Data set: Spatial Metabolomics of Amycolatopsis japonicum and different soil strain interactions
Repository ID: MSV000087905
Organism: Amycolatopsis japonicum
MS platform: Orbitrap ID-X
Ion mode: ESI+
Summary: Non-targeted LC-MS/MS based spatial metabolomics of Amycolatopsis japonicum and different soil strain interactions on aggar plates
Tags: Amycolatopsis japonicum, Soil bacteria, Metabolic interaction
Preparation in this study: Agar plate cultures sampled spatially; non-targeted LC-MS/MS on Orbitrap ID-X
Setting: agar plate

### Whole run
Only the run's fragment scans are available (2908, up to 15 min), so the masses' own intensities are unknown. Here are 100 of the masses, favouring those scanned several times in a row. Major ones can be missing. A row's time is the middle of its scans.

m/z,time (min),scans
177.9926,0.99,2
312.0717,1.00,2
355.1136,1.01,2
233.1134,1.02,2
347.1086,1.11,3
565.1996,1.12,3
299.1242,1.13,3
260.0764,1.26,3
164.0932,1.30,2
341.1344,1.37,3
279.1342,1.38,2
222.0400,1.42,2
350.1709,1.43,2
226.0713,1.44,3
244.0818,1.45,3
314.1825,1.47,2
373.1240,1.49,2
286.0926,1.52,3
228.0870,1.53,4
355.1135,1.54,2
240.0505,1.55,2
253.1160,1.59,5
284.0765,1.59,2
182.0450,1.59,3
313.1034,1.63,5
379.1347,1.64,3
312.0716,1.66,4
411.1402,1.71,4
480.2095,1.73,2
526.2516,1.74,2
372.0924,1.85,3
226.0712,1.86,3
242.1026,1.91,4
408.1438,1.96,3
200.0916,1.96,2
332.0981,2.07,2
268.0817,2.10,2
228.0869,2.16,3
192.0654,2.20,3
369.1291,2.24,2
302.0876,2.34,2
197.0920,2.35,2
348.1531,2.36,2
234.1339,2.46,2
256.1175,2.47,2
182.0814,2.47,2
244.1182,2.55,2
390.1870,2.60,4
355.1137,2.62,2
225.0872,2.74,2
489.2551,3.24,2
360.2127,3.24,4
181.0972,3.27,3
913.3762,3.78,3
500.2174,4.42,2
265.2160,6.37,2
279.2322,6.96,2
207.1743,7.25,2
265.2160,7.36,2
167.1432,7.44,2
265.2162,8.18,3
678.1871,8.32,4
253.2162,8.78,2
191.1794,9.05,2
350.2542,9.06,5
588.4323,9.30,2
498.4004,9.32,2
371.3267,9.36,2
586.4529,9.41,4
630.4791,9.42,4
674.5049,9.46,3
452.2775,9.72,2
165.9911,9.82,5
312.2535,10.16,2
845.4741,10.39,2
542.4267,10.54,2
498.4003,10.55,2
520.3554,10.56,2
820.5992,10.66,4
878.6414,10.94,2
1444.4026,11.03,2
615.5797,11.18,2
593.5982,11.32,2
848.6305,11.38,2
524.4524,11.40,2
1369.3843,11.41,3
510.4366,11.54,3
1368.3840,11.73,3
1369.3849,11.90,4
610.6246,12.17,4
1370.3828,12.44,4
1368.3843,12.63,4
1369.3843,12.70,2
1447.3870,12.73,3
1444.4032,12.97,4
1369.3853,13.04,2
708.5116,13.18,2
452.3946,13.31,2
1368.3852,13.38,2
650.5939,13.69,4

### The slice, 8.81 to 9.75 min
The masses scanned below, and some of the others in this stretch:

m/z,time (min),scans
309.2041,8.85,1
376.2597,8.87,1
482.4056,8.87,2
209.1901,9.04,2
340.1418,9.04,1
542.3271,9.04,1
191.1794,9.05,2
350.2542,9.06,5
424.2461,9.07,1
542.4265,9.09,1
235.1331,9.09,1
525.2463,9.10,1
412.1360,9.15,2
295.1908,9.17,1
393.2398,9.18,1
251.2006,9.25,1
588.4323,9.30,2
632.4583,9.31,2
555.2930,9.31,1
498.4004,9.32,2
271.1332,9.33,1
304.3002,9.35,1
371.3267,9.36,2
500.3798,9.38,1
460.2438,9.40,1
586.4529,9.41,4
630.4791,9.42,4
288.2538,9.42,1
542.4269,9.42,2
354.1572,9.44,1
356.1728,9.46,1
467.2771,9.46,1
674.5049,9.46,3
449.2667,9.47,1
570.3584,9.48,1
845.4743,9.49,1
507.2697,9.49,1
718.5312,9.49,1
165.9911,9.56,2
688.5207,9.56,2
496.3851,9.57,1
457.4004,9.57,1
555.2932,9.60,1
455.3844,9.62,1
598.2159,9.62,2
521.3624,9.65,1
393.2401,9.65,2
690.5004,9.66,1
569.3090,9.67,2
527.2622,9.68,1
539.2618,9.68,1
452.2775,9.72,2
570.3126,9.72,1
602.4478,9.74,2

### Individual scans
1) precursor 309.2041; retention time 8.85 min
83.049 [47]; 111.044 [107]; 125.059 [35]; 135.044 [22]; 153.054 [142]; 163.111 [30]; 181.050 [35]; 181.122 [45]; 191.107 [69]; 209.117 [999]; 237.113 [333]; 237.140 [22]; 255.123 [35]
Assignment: Fragments with one fitting formula: 153.054 C8H9O3+, 111.044 C6H7O2+.

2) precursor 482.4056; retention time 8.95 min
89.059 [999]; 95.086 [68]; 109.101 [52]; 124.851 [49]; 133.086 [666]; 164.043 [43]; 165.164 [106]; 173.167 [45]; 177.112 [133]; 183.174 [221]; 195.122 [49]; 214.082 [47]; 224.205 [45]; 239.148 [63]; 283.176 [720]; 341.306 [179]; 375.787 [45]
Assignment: Tentatively CCCCCCCCCCCCCOCCOCCOCCOCCOCCOCCO or a related isomer (C25H52O7, [M+NH4]+). Class: Organooxygen compounds.
Possible structures for C25H52O7 [M+NH4]+ (probability): CCCCCCCCCCCCCOCCOCCOCCOCCOCCOCCO: 0.30; something else: 0.70
Annotated peaks: 239.148 = C10H23O6+; 195.122 = C8H19O5+; 183.174 = C12H23O+; 165.164 = C12H21+; 109.101 = C8H13+; 95.086 = C7H11+

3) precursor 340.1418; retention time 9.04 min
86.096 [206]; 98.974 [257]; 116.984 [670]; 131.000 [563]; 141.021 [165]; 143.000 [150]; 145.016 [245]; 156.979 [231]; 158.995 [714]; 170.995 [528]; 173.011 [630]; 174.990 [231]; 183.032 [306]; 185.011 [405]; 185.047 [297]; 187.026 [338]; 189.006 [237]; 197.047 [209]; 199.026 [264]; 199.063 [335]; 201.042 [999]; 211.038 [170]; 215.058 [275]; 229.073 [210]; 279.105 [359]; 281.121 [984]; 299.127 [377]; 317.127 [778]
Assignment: Fragments with one fitting formula: 86.096 C5H12N+.

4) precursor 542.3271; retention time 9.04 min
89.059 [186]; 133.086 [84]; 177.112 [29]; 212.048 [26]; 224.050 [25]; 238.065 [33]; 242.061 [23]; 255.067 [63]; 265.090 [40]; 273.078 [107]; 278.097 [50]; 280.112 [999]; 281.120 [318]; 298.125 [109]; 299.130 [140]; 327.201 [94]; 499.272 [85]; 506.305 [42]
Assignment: Fragments with one fitting formula: 133.086 C6H13O3+, 89.059 C4H9O2+.

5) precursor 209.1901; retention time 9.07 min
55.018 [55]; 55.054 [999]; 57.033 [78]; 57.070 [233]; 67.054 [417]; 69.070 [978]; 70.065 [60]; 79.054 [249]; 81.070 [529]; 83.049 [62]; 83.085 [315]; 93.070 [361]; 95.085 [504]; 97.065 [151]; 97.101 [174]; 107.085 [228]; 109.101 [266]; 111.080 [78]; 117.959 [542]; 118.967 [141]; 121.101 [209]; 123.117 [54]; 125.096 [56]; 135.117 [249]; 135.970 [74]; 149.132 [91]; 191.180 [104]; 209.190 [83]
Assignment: Tentatively the lipid FA 14:1 (C14H26O2, [M+H-H2O]+).
Annotated peaks: 209.190 = C14H25O+ (precursor); 191.180 = C14H23+ (H2O lost); 149.132 = C11H17+ (C3H8O lost); 135.117 = C10H15+ (C4H10O lost); 125.096 = C8H13O+ (C6H12 lost); 123.117 = C9H15+ (C5H10O lost); 121.101 = C9H13+ (C5H12O lost); 111.080 = C7H11O+ (C7H14 lost); 109.101 = C8H13+; 107.085 = C8H11+; 97.101 = C7H13+; 97.065 = C6H9O+; 95.085 = C7H11+; 93.070 = C7H9+; 83.085 = C6H11+; 83.049 = C5H7O+; 81.070 = C6H9+; 79.054 = C6H7+; 69.070 = C5H9+; 67.054 = C5H7+; 57.070 = C4H9+; 57.033 = C3H5O+; 55.054 = C4H7+; 55.018 = C3H3O+

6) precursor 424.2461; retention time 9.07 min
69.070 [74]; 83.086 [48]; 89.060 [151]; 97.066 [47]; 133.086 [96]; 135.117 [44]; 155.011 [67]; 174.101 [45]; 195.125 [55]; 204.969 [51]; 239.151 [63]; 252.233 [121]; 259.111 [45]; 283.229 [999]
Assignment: Fragments with one fitting formula: 133.086 C6H13O3+, 89.060 C4H9O2+, 69.070 C5H9+.

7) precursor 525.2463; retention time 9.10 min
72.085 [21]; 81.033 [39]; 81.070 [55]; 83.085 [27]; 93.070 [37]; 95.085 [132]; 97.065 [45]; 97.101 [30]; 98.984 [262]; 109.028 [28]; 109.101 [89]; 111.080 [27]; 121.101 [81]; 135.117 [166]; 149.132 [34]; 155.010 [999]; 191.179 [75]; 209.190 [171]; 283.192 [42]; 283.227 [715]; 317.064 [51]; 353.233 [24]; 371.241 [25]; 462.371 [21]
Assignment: Tentatively the lipid LPI 14:1 (C23H43O12P, [M+H-H2O]+).
Annotated peaks: 317.064 = C9H18O10P+; 283.227 = C17H31O3+; 209.190 = C14H25O+; 191.179 = C14H23+; 155.010 = C3H8O5P+; 135.117 = C10H15+; 121.101 = C9H13+; 109.101 = C8H13+; 98.984 = H4O4P+; 97.065 = C6H9O+; 95.085 = C7H11+; 81.070 = C6H9+

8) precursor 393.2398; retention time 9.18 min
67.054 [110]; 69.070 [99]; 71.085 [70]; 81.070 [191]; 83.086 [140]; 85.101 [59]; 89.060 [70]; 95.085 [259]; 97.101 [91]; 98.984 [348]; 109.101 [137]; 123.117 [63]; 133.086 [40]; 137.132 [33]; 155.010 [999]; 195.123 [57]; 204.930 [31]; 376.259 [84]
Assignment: Ion formula C19H38O6P+; adduct and structure open. Class: Glycerophospholipids.
Annotated peaks: 155.010 = C3H8O5P+; 133.086 = C6H13O3+; 123.117 = C9H15+; 109.101 = C8H13+; 98.984 = H4O4P+; 97.101 = C7H13+; 95.085 = C7H11+; 89.060 = C4H9O2+; 85.101 = C6H13+; 83.086 = C6H11+; 81.070 = C6H9+; 71.085 = C5H11+; 69.070 = C5H9+; 67.054 = C5H7+

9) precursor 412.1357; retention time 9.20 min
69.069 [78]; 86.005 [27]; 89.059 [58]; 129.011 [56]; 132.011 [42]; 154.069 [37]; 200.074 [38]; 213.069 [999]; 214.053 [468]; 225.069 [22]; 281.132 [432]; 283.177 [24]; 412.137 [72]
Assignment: Tentative formulas, best first: C18H26N3O4S2+, score 0.59. Top candidate: [M+H]+ of C18H25N3O4S2. If C18H26N3O4S2+: fragments: 281.132 C14H21N2O2S+, 214.053 C9H12NO3S+, 132.011 C4H6NO2S+, 129.011 C4H5N2OS+, 69.069 C5H9+.

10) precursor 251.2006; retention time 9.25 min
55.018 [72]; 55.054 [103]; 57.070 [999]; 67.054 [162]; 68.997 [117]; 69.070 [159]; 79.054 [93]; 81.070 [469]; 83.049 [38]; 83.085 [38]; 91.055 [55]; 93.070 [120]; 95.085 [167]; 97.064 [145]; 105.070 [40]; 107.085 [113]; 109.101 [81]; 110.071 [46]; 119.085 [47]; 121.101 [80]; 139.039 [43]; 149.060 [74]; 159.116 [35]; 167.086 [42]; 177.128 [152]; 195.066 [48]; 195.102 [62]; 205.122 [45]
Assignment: Likely formula C16H26O2 ([M+H]+, ion C16H27O2+).
Annotated peaks: 177.128 = C12H17O+ (C4H10O lost); 121.101 = C9H13+; 119.085 = C9H11+; 109.101 = C8H13+; 107.085 = C8H11+; 105.070 = C8H9+; 97.064 = C6H9O+; 95.085 = C7H11+; 93.070 = C7H9+; 91.055 = C7H7+; 81.070 = C6H9+; 79.054 = C6H7+; 69.070 = C5H9+; 68.997 = C3HO2+; 67.054 = C5H7+; 57.070 = C4H9+; 55.054 = C4H7+; 55.018 = C3H3O+

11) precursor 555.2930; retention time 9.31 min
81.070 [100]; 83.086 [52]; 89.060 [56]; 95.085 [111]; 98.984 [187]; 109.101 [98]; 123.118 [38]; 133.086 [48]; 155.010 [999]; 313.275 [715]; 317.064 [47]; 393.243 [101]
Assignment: Probably LPI 16:0, C25H49O12P, as [M+H-H2O]+.
Annotated peaks: 317.064 = C9H18O10P+; 155.010 = C3H8O5P+; 133.086 = C6H13O3+; 109.101 = C8H13+; 98.984 = H4O4P+; 95.085 = C7H11+; 89.060 = C4H9O2+; 83.086 = C6H11+; 81.070 = C6H9+

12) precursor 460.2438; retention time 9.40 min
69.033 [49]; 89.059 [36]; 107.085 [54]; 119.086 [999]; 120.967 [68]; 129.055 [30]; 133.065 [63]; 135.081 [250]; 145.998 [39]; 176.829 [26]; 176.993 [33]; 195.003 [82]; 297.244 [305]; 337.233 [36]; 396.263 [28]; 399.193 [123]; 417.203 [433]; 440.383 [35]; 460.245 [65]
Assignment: Tentatively the lipid LPE 15:1 (C20H40NO7P, [M+Na]+). This ion alone may not settle the call.
Annotated peaks: 460.245 = C20H40NNaO7P+ (precursor); 195.003 = C3H9NaO6P+; 135.081 = C9H11O+; 133.065 = C9H9O+; 119.086 = C9H11+; 107.085 = C8H11+; 69.033 = C4H5O+

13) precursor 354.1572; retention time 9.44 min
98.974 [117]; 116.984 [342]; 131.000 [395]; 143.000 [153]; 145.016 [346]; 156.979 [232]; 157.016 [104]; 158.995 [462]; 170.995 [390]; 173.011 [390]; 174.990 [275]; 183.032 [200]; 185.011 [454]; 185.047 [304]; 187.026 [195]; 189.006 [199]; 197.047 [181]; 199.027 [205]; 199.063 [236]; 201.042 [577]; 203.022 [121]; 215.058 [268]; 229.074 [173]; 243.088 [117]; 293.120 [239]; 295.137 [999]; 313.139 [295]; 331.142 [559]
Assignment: No confident match or formula.

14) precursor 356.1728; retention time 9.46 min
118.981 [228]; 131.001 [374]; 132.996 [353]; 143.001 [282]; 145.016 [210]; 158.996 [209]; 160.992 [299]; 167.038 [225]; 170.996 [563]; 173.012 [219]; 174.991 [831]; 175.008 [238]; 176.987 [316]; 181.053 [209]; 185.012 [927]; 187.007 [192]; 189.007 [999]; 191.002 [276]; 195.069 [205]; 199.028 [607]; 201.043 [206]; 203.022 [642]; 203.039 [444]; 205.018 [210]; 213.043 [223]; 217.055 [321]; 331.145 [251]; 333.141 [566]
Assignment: Reads as metal adduct ion.

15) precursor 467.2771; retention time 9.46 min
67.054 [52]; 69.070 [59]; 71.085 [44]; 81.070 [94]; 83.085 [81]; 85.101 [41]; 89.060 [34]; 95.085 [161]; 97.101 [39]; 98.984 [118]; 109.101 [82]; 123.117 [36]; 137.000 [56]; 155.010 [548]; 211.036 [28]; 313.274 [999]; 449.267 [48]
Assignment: Tentative composition C22H44O8P+.
Annotated peaks: 449.267 = C22H42O7P+ (H2O lost); 313.274 = C19H37O3+; 155.010 = C3H8O5P+; 137.000 = C3H6O4P+; 109.101 = C8H13+; 98.984 = H4O4P+; 95.085 = C7H11+; 85.101 = C6H13+; 83.085 = C6H11+; 81.070 = C6H9+; 71.085 = C5H11+; 69.070 = C5H9+; 67.054 = C5H7+

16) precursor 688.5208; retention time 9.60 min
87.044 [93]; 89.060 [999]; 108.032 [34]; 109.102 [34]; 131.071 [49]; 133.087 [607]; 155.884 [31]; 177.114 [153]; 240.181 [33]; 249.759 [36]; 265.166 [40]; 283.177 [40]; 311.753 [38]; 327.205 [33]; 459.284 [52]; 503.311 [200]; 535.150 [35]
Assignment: Fragments with one fitting formula: 89.060 C4H9O2+, 87.044 C4H7O2+.

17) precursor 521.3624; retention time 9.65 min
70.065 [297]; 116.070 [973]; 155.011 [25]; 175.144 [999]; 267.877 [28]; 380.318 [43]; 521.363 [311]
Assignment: Fragments with one fitting formula: 116.070 C5H10NO2+, 70.065 C4H8N+.

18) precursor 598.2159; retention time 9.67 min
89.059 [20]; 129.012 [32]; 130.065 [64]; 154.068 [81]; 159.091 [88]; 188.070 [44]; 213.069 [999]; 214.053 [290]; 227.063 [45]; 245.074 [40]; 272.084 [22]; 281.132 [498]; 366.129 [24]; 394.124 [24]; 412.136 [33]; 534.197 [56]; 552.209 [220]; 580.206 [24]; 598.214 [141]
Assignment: Tentative composition C29H36N5O5S2+.
Annotated peaks: 598.214 = C29H36N5O5S2+ (precursor); 552.209 = C28H34N5O3S2+ (CH2O2 lost); 534.197 = C28H32N5O2S2+ (CH2O2 + H2O lost); 214.053 = C9H12NO3S+; 188.070 = C11H10NO2+; 159.091 = C10H11N2+; 154.068 = C8H12NS+; 130.065 = C9H8N+

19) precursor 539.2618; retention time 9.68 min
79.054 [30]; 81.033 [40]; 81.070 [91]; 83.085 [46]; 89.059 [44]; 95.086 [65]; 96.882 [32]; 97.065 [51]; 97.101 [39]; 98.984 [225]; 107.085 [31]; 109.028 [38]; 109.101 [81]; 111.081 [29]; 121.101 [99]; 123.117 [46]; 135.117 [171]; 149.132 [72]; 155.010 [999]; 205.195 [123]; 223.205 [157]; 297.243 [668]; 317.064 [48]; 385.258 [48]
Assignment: Tentatively the lipid LPI 15:1 (C24H45O12P, [M+H-H2O]+).
Annotated peaks: 385.258 = C21H37O6+; 297.243 = C18H33O3+; 223.205 = C15H27O+; 205.195 = C15H25+; 155.010 = C3H8O5P+; 149.132 = C11H17+; 135.117 = C10H15+; 123.117 = C9H15+; 121.101 = C9H13+; 109.101 = C8H13+; 98.984 = H4O4P+; 97.065 = C6H9O+; 95.086 = C7H11+; 89.059 = C4H9O2+; 83.085 = C6H11+; 81.070 = C6H9+; 81.033 = C5H5O+

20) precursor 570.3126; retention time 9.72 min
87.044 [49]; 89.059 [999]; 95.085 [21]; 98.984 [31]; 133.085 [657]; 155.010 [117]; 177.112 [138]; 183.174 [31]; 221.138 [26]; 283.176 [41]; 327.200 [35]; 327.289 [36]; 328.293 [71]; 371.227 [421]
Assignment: Tentatively the lipid LPI 17:0 (C26H51O12P, [M+H-H2O]+). The selected precursor is its M+1 isotope peak.

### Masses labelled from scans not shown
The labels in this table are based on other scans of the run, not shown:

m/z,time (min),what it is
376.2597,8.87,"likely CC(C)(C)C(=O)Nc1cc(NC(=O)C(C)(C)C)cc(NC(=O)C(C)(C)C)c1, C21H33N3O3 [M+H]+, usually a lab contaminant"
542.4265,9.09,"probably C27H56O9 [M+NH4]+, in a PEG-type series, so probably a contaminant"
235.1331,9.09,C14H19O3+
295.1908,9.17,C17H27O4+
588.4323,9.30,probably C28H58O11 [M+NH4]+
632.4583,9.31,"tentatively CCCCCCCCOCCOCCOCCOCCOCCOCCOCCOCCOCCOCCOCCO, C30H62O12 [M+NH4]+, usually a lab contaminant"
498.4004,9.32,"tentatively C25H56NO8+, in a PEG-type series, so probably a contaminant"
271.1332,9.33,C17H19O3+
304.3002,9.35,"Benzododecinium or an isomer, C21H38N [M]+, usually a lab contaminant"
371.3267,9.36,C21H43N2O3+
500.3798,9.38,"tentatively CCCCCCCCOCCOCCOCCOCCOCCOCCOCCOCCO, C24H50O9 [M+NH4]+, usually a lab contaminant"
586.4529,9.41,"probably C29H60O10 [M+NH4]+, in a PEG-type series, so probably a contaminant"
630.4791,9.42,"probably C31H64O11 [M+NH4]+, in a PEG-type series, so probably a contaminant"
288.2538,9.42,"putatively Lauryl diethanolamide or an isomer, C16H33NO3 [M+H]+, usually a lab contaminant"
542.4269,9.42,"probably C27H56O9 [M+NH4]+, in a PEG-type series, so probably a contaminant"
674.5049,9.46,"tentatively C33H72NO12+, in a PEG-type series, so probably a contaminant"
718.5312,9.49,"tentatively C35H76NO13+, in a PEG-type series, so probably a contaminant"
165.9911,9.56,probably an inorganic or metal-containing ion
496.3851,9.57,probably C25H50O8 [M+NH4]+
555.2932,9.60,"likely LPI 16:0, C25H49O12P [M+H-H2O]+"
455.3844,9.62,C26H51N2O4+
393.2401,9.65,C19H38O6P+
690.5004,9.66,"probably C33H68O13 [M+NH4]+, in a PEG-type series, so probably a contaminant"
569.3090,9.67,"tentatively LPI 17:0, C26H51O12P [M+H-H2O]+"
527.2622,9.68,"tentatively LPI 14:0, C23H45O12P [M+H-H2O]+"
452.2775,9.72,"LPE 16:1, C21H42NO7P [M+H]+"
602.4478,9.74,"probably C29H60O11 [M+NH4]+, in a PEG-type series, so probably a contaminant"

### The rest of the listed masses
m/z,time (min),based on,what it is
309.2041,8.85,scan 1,unlabelled
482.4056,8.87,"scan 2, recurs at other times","tentatively CCCCCCCCCCCCCOCCOCCOCCOCCOCCOCCO or an isomer, C25H52O7 [M+NH4]+, usually a lab contaminant (perhaps background, or a peak's tail)"
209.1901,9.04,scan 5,"tentatively FA 14:1, C14H26O2 [M+H-H2O]+"
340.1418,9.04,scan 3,unlabelled
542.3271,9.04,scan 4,unlabelled
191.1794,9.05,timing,probably [M+H-2H2O]+ of the molecule that gives 209.1901 (tentatively FA 14:1)
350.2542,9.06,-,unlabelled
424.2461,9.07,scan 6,unlabelled
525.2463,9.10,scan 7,"tentatively LPI 14:1, C23H43O12P [M+H-H2O]+"
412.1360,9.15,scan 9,unlabelled
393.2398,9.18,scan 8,C19H38O6P+
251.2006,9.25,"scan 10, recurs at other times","probably C16H26O2 [M+H]+ (perhaps background, or a peak's tail)"
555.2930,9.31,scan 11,"likely LPI 16:0, C25H49O12P [M+H-H2O]+"
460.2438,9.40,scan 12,"tentatively LPE 15:1, C20H40NO7P [M+Na]+"
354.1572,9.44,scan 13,unlabelled
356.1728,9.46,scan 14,probably a metal adduct ion
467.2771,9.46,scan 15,tentatively C22H44O8P+
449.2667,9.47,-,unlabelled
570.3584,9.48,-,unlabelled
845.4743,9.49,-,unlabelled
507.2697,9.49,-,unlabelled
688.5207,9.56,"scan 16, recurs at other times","unlabelled (perhaps background, or a peak's tail)"
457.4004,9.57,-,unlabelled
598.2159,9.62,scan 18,tentatively C29H36N5O5S2+
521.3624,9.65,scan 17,unlabelled
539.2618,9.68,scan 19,"tentatively LPI 15:1, C24H45O12P [M+H-H2O]+"
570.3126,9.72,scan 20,perhaps an isotope peak of C26H50O11P+

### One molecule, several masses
- At 9.04 min, 2 masses probably come from one molecule, tentatively FA 14:1 (C14H26O2): 209.1901 [M+H-H2O]+ and 191.1794 [M+H-2H2O]+.